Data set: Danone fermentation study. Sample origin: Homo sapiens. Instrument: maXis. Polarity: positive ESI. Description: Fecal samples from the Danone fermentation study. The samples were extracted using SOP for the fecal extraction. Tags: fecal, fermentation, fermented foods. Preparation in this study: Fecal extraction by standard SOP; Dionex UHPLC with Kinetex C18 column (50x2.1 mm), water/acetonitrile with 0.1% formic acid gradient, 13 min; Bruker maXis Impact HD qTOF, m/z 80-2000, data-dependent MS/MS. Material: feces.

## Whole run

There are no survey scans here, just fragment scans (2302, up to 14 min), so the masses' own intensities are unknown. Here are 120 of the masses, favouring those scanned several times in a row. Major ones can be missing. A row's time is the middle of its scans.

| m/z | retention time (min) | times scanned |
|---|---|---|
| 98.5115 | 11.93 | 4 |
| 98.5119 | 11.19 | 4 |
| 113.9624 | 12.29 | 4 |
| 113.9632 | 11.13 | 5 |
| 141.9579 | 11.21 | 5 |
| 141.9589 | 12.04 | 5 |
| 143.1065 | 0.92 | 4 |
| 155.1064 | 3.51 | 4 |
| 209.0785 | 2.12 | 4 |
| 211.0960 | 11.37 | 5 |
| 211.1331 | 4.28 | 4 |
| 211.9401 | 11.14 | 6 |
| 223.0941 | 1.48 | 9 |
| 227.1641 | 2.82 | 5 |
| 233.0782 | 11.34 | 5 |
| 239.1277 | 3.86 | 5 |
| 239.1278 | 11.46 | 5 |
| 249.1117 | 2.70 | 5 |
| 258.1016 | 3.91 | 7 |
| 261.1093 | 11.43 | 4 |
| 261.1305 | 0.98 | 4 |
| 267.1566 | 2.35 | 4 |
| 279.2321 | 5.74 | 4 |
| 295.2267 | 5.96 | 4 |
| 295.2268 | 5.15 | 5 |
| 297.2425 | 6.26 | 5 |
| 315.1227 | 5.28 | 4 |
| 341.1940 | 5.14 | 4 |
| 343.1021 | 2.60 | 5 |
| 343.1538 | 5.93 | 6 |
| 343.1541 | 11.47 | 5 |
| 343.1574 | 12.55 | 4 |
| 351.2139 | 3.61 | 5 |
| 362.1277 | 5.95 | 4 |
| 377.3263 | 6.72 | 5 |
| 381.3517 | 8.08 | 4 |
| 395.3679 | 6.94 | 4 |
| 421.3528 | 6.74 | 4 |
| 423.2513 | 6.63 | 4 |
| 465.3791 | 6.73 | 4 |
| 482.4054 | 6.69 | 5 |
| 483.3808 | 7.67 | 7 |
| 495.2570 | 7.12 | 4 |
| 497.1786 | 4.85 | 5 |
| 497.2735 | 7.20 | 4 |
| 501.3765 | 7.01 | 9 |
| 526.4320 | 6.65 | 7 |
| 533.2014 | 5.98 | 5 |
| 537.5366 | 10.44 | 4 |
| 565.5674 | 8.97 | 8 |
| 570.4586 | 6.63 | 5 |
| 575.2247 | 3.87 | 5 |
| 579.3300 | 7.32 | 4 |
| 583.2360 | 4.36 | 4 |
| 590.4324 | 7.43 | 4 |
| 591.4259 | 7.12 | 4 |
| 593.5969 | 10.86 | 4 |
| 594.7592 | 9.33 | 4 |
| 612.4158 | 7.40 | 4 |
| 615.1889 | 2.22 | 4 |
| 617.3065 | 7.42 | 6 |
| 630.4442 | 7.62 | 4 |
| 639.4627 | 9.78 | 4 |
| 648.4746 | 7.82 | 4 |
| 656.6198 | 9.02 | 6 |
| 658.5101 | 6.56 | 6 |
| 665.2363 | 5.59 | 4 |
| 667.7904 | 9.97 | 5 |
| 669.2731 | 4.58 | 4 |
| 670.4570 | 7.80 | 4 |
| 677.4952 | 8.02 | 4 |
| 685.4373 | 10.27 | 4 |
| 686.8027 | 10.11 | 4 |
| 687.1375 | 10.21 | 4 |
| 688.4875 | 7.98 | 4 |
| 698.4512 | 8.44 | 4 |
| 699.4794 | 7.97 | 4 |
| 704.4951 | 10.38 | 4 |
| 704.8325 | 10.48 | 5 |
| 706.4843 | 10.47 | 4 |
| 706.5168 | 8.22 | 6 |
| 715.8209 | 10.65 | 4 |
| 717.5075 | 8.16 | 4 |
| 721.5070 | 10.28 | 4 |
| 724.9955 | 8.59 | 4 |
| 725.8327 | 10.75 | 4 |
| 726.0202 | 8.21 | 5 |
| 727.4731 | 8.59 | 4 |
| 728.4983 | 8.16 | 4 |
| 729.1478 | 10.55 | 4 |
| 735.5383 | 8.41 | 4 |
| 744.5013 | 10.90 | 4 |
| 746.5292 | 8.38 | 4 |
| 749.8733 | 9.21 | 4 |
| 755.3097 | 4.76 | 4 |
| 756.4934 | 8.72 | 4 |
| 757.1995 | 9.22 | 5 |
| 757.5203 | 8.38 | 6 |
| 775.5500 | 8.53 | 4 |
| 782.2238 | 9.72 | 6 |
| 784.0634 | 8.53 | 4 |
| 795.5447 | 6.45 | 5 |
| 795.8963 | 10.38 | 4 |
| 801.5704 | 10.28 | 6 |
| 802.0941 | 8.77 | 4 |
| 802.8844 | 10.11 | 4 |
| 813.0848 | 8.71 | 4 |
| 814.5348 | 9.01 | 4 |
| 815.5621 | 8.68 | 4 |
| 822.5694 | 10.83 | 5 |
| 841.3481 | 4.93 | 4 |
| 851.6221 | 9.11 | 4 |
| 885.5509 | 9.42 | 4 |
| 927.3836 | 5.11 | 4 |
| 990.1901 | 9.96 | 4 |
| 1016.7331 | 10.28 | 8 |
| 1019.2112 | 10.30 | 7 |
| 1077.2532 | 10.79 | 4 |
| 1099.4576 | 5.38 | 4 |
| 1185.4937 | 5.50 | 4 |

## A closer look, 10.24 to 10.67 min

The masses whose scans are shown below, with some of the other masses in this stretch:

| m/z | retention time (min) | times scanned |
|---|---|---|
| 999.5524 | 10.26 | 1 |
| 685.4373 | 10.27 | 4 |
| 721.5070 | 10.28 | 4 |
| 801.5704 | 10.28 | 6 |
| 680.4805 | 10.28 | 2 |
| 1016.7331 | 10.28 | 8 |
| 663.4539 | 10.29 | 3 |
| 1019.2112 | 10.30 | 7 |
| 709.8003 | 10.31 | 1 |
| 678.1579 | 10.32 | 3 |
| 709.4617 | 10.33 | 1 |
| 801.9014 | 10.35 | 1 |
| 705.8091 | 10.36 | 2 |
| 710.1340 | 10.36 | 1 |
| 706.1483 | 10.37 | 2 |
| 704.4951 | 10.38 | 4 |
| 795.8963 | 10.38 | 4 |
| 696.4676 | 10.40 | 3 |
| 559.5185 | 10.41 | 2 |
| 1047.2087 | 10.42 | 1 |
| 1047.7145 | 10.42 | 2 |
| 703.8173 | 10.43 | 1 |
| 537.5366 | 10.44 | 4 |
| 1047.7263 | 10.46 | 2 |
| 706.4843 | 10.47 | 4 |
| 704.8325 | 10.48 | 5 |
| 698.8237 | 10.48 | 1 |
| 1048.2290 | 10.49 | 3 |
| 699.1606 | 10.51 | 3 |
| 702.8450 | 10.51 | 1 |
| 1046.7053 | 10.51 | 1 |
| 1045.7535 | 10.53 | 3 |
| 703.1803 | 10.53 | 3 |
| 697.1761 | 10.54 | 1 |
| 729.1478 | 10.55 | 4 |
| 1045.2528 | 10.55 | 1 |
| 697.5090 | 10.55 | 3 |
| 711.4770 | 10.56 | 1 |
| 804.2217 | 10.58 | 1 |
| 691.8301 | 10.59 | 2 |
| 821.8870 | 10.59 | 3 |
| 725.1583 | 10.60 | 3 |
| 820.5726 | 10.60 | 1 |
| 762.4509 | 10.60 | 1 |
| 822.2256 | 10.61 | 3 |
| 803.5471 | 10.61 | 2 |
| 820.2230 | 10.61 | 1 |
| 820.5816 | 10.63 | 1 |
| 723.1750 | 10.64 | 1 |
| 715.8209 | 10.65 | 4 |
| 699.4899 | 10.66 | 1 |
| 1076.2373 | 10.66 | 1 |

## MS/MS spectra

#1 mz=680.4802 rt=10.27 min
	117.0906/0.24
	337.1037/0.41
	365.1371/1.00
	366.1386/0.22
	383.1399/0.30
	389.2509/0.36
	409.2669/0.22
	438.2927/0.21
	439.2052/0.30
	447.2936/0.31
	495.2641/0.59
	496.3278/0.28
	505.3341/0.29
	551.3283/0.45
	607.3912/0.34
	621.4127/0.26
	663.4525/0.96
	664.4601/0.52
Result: Best ion formula, uncertain: C42H67NO4P+.

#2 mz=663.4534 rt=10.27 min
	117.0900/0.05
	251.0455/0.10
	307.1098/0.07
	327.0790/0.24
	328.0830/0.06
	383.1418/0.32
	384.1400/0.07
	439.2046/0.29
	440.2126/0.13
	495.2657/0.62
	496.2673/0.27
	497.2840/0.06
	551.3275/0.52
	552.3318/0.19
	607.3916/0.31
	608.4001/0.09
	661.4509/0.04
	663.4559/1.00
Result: Level 3: C42H63O4P | [M+H]+ | Tris(2,4-di-tert-butylphenyl)phosphate or isomer | CC(C)(C)c1ccc(OP(=O)(Oc2ccc(C(C)(C)C)cc2C(C)(C)C)Oc2ccc(C(C)(C)C)cc2C(C)(C)C)c(C(C)(C)C)c1. Belongs to Organic phosphoric acids and derivatives.
Peak assignments:
608.4001 C38H57O4P+•
607.3916 C38H56O4P+ (C4H8 lost)
551.3275 C34H48O4P+
495.2657 C30H40O4P+
440.2126 C26H33O4P+•
439.2046 C26H32O4P+
383.1418 C22H24O4P+

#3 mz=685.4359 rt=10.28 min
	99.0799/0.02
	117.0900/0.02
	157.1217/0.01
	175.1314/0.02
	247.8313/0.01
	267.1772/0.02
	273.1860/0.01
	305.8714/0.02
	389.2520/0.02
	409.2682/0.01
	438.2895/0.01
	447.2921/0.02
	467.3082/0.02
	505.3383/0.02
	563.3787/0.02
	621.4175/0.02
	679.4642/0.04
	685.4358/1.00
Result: Comes out with scan 2, and the two masses fit one molecule, C42H63O4P, as [M+H]+ there and [M+Na]+ here. That would make the ion C42H63NaO4P+.

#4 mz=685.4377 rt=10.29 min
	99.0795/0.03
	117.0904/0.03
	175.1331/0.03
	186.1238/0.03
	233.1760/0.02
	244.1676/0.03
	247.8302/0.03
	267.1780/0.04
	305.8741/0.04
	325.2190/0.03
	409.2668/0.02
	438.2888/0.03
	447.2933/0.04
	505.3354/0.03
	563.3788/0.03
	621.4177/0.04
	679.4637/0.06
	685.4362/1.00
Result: Appears at about the same time as scan 2, and together they fit one molecule, C42H63O4P, as [M+H]+ there and [M+Na]+ here. So this ion is probably C42H63NaO4P+.

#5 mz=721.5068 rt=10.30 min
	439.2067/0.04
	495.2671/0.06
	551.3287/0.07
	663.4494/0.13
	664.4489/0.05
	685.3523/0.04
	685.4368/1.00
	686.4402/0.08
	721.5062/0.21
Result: Best ion formula, uncertain: C44H70N2O4P+. This ion alone may not settle the call. Some main peaks are unassigned, so the spectrum may be mixed.

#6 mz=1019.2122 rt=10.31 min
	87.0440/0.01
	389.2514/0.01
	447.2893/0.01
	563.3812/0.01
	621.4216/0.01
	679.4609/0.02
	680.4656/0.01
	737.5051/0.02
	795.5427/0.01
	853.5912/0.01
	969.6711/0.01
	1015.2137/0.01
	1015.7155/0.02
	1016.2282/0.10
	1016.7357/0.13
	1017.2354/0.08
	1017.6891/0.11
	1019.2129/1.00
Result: By mass alone: 87.0440 C4H7O2+.

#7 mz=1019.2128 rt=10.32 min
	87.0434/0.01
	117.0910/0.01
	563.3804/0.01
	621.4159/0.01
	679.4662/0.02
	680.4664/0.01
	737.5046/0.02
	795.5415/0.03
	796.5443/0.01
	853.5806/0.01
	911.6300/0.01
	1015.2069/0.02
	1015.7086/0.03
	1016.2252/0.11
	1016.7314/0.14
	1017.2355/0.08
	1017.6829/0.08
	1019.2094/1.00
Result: By mass alone: 117.0910 C6H13O2+, 87.0434 C4H7O2+.

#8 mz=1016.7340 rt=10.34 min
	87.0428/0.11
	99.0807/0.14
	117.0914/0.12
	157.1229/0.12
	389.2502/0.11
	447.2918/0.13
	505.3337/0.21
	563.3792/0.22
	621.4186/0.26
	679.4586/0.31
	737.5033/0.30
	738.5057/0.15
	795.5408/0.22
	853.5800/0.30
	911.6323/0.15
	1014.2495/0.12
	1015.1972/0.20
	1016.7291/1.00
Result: By mass alone: 157.1229 C9H17O2+, 117.0914 C6H13O2+, 99.0807 C6H11O+.

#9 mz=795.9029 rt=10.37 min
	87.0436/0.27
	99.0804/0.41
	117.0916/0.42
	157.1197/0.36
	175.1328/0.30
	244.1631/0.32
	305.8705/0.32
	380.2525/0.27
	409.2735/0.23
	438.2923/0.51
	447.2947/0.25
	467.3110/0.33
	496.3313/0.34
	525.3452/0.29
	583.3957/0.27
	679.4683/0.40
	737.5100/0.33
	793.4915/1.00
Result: By mass alone: 117.0916 C6H13O2+, 99.0804 C6H11O+, 87.0436 C4H7O2+.

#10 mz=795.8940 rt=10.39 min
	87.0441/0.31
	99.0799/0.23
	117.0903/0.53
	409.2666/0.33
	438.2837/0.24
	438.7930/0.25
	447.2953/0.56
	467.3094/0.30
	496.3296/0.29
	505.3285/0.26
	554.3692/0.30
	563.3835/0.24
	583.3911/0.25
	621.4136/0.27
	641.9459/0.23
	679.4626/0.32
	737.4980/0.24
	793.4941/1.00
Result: By mass alone: 87.0441 C4H7O2+.

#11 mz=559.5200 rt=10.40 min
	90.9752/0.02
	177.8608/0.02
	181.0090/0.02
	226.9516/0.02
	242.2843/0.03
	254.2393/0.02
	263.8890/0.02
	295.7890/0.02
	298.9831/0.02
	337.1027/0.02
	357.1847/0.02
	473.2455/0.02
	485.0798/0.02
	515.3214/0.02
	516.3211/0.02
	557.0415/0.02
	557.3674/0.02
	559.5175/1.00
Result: Best ion formula, uncertain: C34H68N2NaO2+. This ion alone may not settle the call.

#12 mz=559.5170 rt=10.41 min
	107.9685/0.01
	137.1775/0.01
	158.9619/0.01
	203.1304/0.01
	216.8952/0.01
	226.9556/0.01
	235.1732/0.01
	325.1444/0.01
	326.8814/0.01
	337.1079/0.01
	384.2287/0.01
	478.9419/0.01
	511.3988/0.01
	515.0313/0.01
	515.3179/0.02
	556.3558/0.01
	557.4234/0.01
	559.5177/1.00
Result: The ion is C34H68N2NaO2+. This ion alone may not settle the call.

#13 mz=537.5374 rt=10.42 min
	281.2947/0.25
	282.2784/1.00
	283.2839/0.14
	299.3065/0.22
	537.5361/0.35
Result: [M+H]+ of C34H68N2O2; a weak lead is N-[2-(hexadecanoylamino)ethyl]hexadecanamide, CCCCCCCCCCCCCCCC(=O)NCCNC(=O)CCCCCCCCCCCCCCC or something close to it. This scan alone may not settle the call. (p = 0.69).
Peak assignments:
537.5361 precursor
299.3065 C18H39N2O+
282.2784 C18H36NO+
281.2947 C18H37N2+

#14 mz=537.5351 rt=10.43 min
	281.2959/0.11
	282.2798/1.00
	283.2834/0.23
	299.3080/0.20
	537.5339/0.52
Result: [M+H]+ of C34H68N2O2; a weak lead is N-[2-(hexadecanoylamino)ethyl]hexadecanamide, CCCCCCCCCCCCCCCC(=O)NCCNC(=O)CCCCCCCCCCCCCCC or something close to it. This scan alone may not settle the call. (p = 0.70).
Peak assignments:
537.5339 precursor
282.2798 C18H36NO+
281.2959 C18H37N2+

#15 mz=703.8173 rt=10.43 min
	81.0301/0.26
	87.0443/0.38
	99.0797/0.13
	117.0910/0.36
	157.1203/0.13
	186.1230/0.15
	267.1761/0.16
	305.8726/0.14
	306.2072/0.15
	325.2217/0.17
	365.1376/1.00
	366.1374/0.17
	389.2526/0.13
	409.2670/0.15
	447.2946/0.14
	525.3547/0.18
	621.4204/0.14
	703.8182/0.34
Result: By mass alone: 117.0910 C6H13O2+, 87.0443 C4H7O2+.

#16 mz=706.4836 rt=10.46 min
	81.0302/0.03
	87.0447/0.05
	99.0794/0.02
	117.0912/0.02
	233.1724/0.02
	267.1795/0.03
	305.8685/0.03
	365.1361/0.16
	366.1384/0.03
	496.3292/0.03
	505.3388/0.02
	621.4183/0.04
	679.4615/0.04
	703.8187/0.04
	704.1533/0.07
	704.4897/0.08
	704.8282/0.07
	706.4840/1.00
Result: By mass alone: 117.0912 C6H13O2+, 87.0447 C4H7O2+.

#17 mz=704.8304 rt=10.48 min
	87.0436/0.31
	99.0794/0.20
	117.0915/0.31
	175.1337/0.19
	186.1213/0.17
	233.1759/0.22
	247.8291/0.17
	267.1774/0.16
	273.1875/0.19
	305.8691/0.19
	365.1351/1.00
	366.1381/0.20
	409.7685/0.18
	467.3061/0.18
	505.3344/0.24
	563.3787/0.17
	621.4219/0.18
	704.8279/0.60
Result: By mass alone: 117.0915 C6H13O2+, 87.0436 C4H7O2+.

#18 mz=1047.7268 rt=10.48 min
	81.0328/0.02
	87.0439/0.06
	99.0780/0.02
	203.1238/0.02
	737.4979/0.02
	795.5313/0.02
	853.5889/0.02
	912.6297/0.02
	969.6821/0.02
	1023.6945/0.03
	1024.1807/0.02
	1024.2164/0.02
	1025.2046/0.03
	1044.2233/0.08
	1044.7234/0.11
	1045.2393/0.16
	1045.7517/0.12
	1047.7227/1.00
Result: Losses from the precursor: C6H6 to 969.6821. By mass alone: 87.0439 C4H7O2+.

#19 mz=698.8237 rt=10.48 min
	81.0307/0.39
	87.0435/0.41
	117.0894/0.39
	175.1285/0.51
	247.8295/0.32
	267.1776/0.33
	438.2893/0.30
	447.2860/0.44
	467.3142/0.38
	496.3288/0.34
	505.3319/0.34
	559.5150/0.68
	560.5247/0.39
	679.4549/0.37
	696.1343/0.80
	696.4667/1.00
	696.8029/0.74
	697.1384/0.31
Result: By mass alone: 87.0435 C4H7O2+.

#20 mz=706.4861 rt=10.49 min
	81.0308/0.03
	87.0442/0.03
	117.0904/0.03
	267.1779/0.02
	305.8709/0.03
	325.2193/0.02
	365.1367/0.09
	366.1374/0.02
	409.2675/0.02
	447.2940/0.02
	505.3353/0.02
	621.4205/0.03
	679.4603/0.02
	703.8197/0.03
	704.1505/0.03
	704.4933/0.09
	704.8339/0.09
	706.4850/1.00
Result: By mass alone: 87.0442 C4H7O2+.

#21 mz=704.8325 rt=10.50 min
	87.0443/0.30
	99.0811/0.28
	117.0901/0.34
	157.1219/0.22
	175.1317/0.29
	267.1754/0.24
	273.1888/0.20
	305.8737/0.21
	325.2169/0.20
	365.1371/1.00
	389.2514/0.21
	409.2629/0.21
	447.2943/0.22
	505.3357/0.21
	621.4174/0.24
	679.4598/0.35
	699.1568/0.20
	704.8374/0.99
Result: By mass alone: 99.0811 C6H11O+, 87.0443 C4H7O2+.

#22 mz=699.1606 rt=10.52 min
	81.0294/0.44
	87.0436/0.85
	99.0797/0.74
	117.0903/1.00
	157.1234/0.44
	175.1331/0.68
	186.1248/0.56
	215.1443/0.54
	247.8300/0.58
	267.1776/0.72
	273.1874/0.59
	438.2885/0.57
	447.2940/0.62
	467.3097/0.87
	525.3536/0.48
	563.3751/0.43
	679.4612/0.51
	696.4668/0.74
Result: By mass alone: 87.0436 C4H7O2+.

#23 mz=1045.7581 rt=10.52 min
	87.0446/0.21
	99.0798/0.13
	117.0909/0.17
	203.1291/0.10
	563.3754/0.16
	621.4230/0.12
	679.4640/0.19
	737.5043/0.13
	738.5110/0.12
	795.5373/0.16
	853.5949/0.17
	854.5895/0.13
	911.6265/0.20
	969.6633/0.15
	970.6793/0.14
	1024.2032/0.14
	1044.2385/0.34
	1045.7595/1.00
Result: By mass alone: 87.0446 C4H7O2+.

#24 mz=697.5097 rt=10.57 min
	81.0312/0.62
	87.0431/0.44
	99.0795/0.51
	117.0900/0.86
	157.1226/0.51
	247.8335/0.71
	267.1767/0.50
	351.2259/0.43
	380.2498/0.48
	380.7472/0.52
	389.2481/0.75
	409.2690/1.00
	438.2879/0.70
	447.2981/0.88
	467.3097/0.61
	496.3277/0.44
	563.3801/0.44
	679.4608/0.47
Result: By mass alone: 157.1226 C9H17O2+, 87.0431 C4H7O2+.

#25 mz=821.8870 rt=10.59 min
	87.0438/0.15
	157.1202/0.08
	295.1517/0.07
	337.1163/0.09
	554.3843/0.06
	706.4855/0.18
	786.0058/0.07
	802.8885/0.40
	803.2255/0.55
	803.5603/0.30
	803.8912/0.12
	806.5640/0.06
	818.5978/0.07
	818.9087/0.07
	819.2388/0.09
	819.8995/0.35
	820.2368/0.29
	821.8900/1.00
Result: By mass alone: 87.0438 C4H7O2+.

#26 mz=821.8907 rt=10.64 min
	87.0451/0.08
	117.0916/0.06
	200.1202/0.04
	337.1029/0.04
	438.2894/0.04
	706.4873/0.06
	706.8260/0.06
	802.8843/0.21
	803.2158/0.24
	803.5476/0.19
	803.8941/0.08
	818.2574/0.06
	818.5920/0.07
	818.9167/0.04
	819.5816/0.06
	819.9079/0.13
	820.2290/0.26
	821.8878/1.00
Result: By mass alone: 117.0916 C6H13O2+.

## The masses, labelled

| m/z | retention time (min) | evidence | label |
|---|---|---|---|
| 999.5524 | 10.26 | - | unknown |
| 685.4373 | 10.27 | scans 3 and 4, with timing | probably [M+Na]+ of the molecule that gives 663.4539 (tentatively Tris(2,4-di-tert-butylphenyl)phosphate or an isomer), usually a lab contaminant |
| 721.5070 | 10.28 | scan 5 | tentatively C44H70N2O4P+ (the spectrum may be mixed) |
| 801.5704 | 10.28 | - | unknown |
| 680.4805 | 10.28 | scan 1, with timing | probably [M+NH4]+ of the molecule that gives 663.4539 (tentatively Tris(2,4-di-tert-butylphenyl)phosphate or an isomer), usually a lab contaminant |
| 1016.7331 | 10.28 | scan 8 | unknown |
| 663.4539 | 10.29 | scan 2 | tentatively Tris(2,4-di-tert-butylphenyl)phosphate or an isomer, C42H63O4P [M+H]+, usually a lab contaminant |
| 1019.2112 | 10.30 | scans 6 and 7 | unknown |
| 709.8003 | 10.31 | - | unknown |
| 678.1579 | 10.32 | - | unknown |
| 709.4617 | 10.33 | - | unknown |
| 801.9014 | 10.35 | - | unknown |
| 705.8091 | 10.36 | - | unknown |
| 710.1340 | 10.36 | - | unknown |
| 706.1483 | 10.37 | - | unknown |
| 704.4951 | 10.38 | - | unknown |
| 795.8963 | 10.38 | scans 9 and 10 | unknown |
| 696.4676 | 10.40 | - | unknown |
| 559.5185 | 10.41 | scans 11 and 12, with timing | probably [M+Na]+ of the molecule that gives 537.5366 (tentatively N-[2-(hexadecanoylamino)ethyl]hexadecanamide or an isomer), usually a lab contaminant |
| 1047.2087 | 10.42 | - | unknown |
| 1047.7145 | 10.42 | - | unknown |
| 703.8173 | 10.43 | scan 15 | unknown |
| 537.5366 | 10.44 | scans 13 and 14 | tentatively N-[2-(hexadecanoylamino)ethyl]hexadecanamide or an isomer, C34H68N2O2 [M+H]+, usually a lab contaminant |
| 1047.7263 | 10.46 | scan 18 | unknown |
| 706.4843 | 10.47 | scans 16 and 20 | unknown |
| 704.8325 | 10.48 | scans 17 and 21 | unknown |
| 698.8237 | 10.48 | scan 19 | unknown |
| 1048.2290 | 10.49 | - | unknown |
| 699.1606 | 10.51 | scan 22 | unknown |
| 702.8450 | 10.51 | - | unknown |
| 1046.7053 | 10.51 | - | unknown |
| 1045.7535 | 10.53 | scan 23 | unknown |
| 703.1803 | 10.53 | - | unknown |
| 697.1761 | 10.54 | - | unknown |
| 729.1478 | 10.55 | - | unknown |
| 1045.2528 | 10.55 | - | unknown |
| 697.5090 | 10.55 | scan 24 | unknown |
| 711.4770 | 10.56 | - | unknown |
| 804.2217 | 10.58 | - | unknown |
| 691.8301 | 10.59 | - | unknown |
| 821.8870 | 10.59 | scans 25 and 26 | unknown |
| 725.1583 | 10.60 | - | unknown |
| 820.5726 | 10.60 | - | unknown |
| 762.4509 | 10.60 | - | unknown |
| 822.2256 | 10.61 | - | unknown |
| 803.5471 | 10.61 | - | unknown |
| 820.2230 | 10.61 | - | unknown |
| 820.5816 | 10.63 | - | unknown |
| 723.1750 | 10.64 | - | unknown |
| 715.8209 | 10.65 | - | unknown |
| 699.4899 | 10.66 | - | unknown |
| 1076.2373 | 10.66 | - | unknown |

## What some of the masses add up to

- At 10.29 min, 3 masses probably come from one molecule, tentatively Tris(2,4-di-tert-butylphenyl)phosphate or an isomer (C42H63O4P), usually a lab contaminant: 663.4539 [M+H]+, 685.4373 [M+Na]+ and 680.4805 [M+NH4]+.
- At 10.44 min, 2 masses probably come from one molecule, tentatively N-[2-(hexadecanoylamino)ethyl]hexadecanamide or an isomer (C34H68N2O2), usually a lab contaminant: 537.5366 [M+H]+ and 559.5185 [M+Na]+.